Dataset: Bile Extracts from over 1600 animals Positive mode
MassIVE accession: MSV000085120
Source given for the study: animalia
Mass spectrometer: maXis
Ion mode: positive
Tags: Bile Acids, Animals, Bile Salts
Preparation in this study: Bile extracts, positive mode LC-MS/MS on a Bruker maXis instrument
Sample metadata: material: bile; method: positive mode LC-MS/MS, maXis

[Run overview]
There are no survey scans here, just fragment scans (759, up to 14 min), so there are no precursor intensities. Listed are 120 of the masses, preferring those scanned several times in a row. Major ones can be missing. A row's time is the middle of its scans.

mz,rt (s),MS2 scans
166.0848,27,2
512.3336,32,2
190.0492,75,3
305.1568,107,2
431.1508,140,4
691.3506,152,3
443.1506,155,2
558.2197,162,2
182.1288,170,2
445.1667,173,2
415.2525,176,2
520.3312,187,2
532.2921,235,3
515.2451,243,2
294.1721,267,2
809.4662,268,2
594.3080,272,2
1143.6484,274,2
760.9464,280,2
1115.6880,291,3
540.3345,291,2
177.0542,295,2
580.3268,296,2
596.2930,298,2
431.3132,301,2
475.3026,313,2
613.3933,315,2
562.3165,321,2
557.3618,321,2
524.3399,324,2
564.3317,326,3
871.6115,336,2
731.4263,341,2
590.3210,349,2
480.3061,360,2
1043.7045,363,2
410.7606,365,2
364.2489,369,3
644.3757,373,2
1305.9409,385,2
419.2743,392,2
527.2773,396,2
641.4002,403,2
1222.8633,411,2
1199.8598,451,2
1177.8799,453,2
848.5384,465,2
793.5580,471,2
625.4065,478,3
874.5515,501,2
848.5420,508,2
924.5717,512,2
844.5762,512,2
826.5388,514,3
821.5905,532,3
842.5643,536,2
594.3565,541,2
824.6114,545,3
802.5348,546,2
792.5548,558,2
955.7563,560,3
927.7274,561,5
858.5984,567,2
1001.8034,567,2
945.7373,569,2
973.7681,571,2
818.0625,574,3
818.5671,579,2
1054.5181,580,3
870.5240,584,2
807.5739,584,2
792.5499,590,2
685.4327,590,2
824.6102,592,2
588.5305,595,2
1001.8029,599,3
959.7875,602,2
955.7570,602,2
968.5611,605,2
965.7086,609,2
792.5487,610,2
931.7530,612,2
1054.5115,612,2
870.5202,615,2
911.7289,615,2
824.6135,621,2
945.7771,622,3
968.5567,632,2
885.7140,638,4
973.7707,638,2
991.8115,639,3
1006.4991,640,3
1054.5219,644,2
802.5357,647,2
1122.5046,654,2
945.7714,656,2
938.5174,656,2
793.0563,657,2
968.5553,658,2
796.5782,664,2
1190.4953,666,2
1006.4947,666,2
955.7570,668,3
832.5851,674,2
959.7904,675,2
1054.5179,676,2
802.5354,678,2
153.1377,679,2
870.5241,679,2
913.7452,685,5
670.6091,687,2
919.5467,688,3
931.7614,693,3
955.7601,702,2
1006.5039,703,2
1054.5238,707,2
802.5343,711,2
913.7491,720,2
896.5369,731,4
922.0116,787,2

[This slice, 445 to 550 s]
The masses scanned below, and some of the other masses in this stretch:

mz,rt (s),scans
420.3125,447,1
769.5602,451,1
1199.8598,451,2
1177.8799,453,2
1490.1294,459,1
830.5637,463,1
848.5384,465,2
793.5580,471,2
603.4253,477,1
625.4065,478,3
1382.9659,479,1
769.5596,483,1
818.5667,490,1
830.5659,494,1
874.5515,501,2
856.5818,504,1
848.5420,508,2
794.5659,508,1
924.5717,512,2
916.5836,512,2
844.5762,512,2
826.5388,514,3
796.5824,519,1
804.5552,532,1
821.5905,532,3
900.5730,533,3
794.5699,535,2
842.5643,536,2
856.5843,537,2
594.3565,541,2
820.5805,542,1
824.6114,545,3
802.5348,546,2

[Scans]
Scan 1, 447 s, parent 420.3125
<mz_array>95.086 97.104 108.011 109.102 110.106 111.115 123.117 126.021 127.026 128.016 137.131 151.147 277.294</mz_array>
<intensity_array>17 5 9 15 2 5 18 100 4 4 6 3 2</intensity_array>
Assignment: Ion C22H46NO4S+, likely [M+H]+ of C22H45NO4S; structure open. Estimated probability 0.94.
Assigned peaks:
- 128.016 = C5H6NOS+
- 126.021 = C2H8NO3S+
- 123.117 = C9H15+
- 109.102 = C8H13+
- 108.011 = C2H6NO2S+
- 95.086 = C7H11+

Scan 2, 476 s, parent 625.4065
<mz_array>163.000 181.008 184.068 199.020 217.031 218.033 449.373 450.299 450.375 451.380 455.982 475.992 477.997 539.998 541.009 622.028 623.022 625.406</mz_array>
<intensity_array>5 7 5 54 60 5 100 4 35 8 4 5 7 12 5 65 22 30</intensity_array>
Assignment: Ion formula probably C36H58NaO7+. This ion alone may not settle the call. Estimated probability 0.88.
Assigned peaks:
- 625.406 = precursor
- 449.373 = C30H50NaO+ (loss of C6H8O6)
- 217.031 = C6H10NaO7+
- 199.020 = C6H8NaO6+
- 163.000 = C6H4NaO4+

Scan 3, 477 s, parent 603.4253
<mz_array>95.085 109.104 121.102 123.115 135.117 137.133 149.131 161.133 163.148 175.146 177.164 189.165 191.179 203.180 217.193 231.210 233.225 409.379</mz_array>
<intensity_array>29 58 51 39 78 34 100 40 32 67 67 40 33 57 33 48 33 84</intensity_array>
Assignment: Composition C36H59O7+; not identified further. Estimated probability 0.90.
Assigned peaks:
- 233.225 = C17H29+
- 231.210 = C17H27+
- 217.193 = C16H25+
- 203.180 = C15H23+
- 191.179 = C14H23+
- 189.165 = C14H21+
- 177.164 = C13H21+
- 163.148 = C12H19+
- 161.133 = C12H17+
- 137.133 = C10H17+
- 135.117 = C10H15+
- 95.085 = C7H11+

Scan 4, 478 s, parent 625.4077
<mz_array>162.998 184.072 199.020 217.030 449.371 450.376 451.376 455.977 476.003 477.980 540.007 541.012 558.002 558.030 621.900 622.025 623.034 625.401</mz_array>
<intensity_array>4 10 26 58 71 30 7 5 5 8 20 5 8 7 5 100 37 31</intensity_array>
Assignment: Ion formula probably C36H58NaO7+. This ion alone may not settle the call. Much of the strong signal is not assigned to this ion.

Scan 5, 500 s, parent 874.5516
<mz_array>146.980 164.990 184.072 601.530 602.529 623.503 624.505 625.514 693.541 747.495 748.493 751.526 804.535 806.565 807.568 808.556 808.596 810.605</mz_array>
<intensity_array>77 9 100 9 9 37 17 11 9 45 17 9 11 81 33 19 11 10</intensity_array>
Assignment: Ion formula probably C47H82NNaO10P+. This ion alone may not settle the call. Estimated probability 0.59.
Assigned peaks:
- 146.980 = C3HNO6+•

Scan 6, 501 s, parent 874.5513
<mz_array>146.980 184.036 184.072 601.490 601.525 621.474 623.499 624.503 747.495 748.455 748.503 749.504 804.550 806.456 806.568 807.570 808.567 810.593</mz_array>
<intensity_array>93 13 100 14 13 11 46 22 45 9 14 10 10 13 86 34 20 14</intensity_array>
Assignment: Ion formula probably C47H82NNaO10P+. This ion alone may not settle the call. Estimated probability 0.70.
Assigned peaks:
- 146.980 = C3HNO6+•

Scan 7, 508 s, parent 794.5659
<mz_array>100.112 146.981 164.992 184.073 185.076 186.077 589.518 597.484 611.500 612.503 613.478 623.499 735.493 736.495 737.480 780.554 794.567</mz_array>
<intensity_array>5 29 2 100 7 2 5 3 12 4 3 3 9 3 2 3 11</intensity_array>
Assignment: Ion formula probably C45H81NO8P+. This scan alone may not settle the call. Estimated probability 0.72.
Assigned peaks:
- 794.567 = precursor
- 735.493 = C42H72O8P+ (loss of C3H9N)
- 589.518 = C38H69O4+
- 100.112 = C6H14N+

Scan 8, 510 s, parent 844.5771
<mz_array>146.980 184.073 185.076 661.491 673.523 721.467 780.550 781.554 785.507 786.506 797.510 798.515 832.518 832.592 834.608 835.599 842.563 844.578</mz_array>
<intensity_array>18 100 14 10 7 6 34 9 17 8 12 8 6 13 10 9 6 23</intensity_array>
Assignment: Ion formula probably C47H84NNaO8P+. This ion alone may not settle the call. Estimated probability 0.62.
Assigned peaks:
- 844.578 = precursor
- 786.506 = C43H74NNaO8P+ (loss of C4H10)
- 785.507 = C44H75NaO8P+ (loss of C3H9N)

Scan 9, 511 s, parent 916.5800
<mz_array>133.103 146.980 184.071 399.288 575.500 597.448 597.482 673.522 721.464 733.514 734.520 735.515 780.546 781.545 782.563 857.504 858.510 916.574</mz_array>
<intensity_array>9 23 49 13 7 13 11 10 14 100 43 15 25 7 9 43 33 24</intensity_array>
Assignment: Precursor loses C3H9N to 857.504.

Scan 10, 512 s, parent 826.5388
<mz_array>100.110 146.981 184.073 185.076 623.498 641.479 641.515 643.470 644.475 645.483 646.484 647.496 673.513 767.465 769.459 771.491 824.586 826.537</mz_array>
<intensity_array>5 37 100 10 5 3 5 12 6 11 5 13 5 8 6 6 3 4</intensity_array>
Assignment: Composition C46H78NNaO8P+; not identified further. This scan alone may not settle the call. Estimated probability 0.95.
Assigned peaks:
- 826.537 = precursor
- 767.465 = C43H69NaO8P+ (loss of C3H9N)
- 146.981 = C2H5NaO4P+

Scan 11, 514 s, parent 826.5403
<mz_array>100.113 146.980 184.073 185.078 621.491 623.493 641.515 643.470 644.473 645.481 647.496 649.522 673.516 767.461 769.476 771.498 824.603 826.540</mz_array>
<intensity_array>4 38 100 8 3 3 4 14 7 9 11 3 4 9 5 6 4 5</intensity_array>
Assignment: Tentatively the lipid PC 40:9;O (C48H78NO9P, [M+H-H2O]+). This scan alone may not settle the call. Estimated probability 0.58.
Assigned peaks:
- 826.540 = precursor
- 771.498 = C45H72O8P+ (loss of C3H5N)
- 769.476 = C45H70O8P+ (loss of C3H7N)
- 767.461 = C45H68O8P+ (loss of C3H9N)

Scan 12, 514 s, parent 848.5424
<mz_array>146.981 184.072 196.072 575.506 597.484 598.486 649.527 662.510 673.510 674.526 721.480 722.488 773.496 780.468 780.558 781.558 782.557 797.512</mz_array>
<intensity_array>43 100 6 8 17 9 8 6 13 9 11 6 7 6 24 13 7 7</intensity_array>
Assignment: Ion formula probably C45H80NNaO10P+. This ion alone may not settle the call. Estimated probability 0.52.
Assigned peaks:
- 781.558 = C44H80NO8P+•
- 146.981 = C2H5NaO4P+

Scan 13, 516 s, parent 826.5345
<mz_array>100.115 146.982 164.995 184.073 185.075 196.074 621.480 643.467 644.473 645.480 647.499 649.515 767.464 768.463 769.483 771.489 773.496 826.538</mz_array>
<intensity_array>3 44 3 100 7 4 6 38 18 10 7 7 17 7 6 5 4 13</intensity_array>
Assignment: Ion formula probably C48H77NO8P+. This scan alone may not settle the call. Estimated probability 0.72.
Assigned peaks:
- 826.538 = precursor
- 771.489 = C45H72O8P+ (loss of C3H5N)
- 769.483 = C45H70O8P+ (loss of C3H7N)
- 768.463 = C44H67NO8P+ (loss of C4H10)
- 767.464 = C45H68O8P+ (loss of C3H9N)

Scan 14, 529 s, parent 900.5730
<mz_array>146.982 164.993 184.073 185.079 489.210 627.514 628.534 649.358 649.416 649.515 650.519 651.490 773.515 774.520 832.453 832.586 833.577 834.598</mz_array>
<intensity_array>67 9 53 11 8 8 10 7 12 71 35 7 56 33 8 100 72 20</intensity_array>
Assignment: Ion formula probably C49H84NNaO10P+. This ion alone may not settle the call. Estimated probability 0.70.
Assigned peaks:
- 649.416 = C35H63NaO7P+
- 164.993 = C2H7NaO5P+
- 146.982 = C2H5NaO4P+

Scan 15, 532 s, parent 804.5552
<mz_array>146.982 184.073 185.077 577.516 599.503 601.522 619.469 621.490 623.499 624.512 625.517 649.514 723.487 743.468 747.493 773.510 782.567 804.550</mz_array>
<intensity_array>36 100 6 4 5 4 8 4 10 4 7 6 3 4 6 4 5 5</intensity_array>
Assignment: Likely the lipid PC 38:7 (C46H78NO8P, [M+H]+). Estimated probability 0.87.
Assigned peaks:
- 747.493 = C43H72O8P+ (loss of C3H7N)
- 599.503 = C39H67O4+

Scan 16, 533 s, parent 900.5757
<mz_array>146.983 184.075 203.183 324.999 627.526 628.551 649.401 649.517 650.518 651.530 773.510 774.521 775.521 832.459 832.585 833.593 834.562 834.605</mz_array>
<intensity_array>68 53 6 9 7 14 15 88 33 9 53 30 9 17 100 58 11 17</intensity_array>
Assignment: Ion formula probably C49H84NNaO10P+. This ion alone may not settle the call. Estimated probability 0.52.
Assigned peaks:
- 146.983 = C2H5NaO4P+

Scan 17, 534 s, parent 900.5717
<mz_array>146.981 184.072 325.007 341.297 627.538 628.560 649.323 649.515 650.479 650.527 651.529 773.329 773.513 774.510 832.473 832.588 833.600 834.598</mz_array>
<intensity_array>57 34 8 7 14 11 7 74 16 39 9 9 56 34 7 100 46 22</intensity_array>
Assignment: Ion formula probably C49H84NNaO10P+. This ion alone may not settle the call. Estimated probability 0.73.
Assigned peaks:
- 146.981 = C2H5NaO4P+

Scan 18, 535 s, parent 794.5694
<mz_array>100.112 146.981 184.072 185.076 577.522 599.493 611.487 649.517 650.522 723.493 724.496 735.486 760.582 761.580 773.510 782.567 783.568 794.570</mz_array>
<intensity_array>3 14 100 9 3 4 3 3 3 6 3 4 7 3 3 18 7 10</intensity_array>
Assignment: Ion formula probably C45H81NO8P+.
Assigned peaks:
- 794.570 = precursor
- 723.493 = C41H72O8P+ (loss of C4H9N)

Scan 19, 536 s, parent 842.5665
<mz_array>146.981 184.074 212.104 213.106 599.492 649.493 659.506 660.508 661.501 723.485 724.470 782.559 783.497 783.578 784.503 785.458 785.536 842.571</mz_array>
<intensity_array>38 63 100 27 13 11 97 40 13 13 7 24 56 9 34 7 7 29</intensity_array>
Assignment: Ion C47H82NNaO8P+, likely [M+Na]+ of C47H82NO8P; structure open. Estimated probability 0.80. Likely class: Glycerophospholipids.
Assigned peaks:
- 842.571 = precursor
- 784.503 = C44H74NaO8P+•
- 783.497 = C44H73NaO8P+ (loss of C3H9N)
- 659.506 = C44H67O4+
- 146.981 = C2H5NaO4P+

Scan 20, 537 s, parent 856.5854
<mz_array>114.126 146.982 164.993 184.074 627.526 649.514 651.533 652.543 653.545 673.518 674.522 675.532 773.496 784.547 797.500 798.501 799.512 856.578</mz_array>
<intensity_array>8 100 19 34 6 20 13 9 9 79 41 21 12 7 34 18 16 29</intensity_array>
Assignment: Ion formula probably C48H84NNaO8P+. This scan alone may not settle the call. Estimated probability 0.64.
Assigned peaks:
- 856.578 = precursor
- 799.512 = C44H75NNaO8P+•
- 798.501 = C44H74NNaO8P+ (loss of C4H10)
- 773.496 = C42H73NNaO8P+•
- 146.982 = C2H5NaO4P+

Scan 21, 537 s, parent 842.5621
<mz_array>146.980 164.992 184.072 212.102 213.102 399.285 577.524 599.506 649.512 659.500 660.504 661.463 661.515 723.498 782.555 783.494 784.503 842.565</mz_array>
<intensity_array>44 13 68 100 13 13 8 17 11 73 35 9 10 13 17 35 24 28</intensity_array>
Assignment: Ion C47H82NNaO8P+, likely [M+Na]+ of C47H82NO8P; structure open. Estimated probability 0.80. Likely class: Glycerophospholipids.
Assigned peaks:
- 842.565 = precursor
- 784.503 = C44H74NaO8P+•
- 783.494 = C44H73NaO8P+ (loss of C3H9N)
- 599.506 = C39H67O4+
- 164.992 = C2H7NaO5P+

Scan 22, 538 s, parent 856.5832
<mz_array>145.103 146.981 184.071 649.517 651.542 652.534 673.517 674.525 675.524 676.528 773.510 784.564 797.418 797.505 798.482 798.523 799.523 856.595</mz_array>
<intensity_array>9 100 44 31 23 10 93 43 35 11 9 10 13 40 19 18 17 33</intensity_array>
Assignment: Ion C48H84NNaO8P+, likely [M+Na]+ of C48H84NO8P; structure open. Estimated probability 0.80. Likely class: Glycerophospholipids. This scan alone may not settle the call.
Assigned peaks:
- 799.523 = C45H77NaO8P+ (loss of C3H7N)
- 797.505 = C45H75NaO8P+ (loss of C3H9N)
- 146.981 = C2H5NaO4P+

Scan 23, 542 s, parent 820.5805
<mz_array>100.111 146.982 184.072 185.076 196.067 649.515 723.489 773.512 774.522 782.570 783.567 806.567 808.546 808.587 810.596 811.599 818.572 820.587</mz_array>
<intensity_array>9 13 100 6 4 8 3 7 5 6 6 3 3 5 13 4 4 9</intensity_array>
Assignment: Ion C47H83NO8P+, likely [M+H]+ of C47H82NO8P; structure open. Estimated probability 0.74. Likely class: Glycerophospholipids.
Assigned peaks:
- 820.587 = precursor
- 782.570 = C44H81NO8P+ (loss of C3H2)
- 100.111 = C6H14N+

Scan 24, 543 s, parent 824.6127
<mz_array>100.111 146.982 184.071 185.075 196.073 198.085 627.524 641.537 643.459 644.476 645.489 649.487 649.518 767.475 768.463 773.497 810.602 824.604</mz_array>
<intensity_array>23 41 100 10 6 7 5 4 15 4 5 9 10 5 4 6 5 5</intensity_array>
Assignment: Ion formula probably C47H87NO8P+.
Assigned peaks:
- 810.602 = C46H85NO8P+ (loss of CH2)
- 649.518 = C36H74O7P+ (loss of C11H13NO)
- 643.459 = C35H66NO7P+•
- 196.073 = C6H15NO4P+
- 100.111 = C6H14N+

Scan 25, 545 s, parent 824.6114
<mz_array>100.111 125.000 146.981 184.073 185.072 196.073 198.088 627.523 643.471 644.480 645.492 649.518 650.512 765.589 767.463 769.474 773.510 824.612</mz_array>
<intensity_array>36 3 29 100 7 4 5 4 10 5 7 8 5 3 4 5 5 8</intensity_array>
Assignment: Ion C47H87NO8P+, likely [M+H]+ of C47H86NO8P; structure open. Estimated probability 0.83.
Assigned peaks:
- 824.612 = precursor
- 650.512 = C35H73NO7P+ (loss of C12H14O)
- 649.518 = C36H74O7P+ (loss of C11H13NO)
- 643.471 = C36H68O7P+ (loss of C11H19NO)
- 198.088 = C6H17NO4P+

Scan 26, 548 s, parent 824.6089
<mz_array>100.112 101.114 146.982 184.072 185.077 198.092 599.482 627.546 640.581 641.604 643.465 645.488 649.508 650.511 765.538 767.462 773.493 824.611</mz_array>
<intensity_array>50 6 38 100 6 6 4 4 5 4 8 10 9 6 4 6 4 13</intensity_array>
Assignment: Ion formula probably C47H87NO8P+.
Assigned peaks:
- 650.511 = C35H73NO7P+ (loss of C12H14O)
- 643.465 = C36H68O7P+ (loss of C11H19NO)
- 198.092 = C13H12NO+
- 100.112 = C6H14N+

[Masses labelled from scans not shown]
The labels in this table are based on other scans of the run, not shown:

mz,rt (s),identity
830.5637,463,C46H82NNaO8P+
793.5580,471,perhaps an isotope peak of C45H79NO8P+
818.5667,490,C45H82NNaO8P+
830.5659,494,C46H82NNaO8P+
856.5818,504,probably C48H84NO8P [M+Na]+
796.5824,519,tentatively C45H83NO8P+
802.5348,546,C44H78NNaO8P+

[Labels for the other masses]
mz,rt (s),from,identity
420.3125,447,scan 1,probably C22H45NO4S [M+H]+
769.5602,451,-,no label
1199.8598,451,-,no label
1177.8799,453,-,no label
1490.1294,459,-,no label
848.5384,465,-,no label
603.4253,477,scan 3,C36H59O7+
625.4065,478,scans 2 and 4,tentatively C36H58NaO7+
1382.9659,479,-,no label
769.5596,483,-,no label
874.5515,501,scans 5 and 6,tentatively C47H82NNaO10P+
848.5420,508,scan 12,tentatively C45H80NNaO10P+
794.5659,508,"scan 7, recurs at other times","tentatively C45H81NO8P+ (perhaps background, or a peak's tail)"
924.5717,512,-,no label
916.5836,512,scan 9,no label
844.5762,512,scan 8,tentatively C47H84NNaO8P+
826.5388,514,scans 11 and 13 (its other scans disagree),"tentatively PC 40:9;O, C48H78NO9P [M+H-H2O]+"
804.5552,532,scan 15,"likely PC 38:7, C46H78NO8P [M+H]+"
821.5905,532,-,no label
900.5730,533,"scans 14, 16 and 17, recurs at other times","tentatively C49H84NNaO10P+ (perhaps background, or a peak's tail)"
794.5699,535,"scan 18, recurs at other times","tentatively C45H81NO8P+ (perhaps background, or a peak's tail)"
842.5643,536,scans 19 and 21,probably C47H82NO8P [M+Na]+
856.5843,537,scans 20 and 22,probably C48H84NO8P [M+Na]+
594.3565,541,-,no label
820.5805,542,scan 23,probably C47H82NO8P [M+H]+
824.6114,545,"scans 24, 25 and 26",probably C47H86NO8P [M+H]+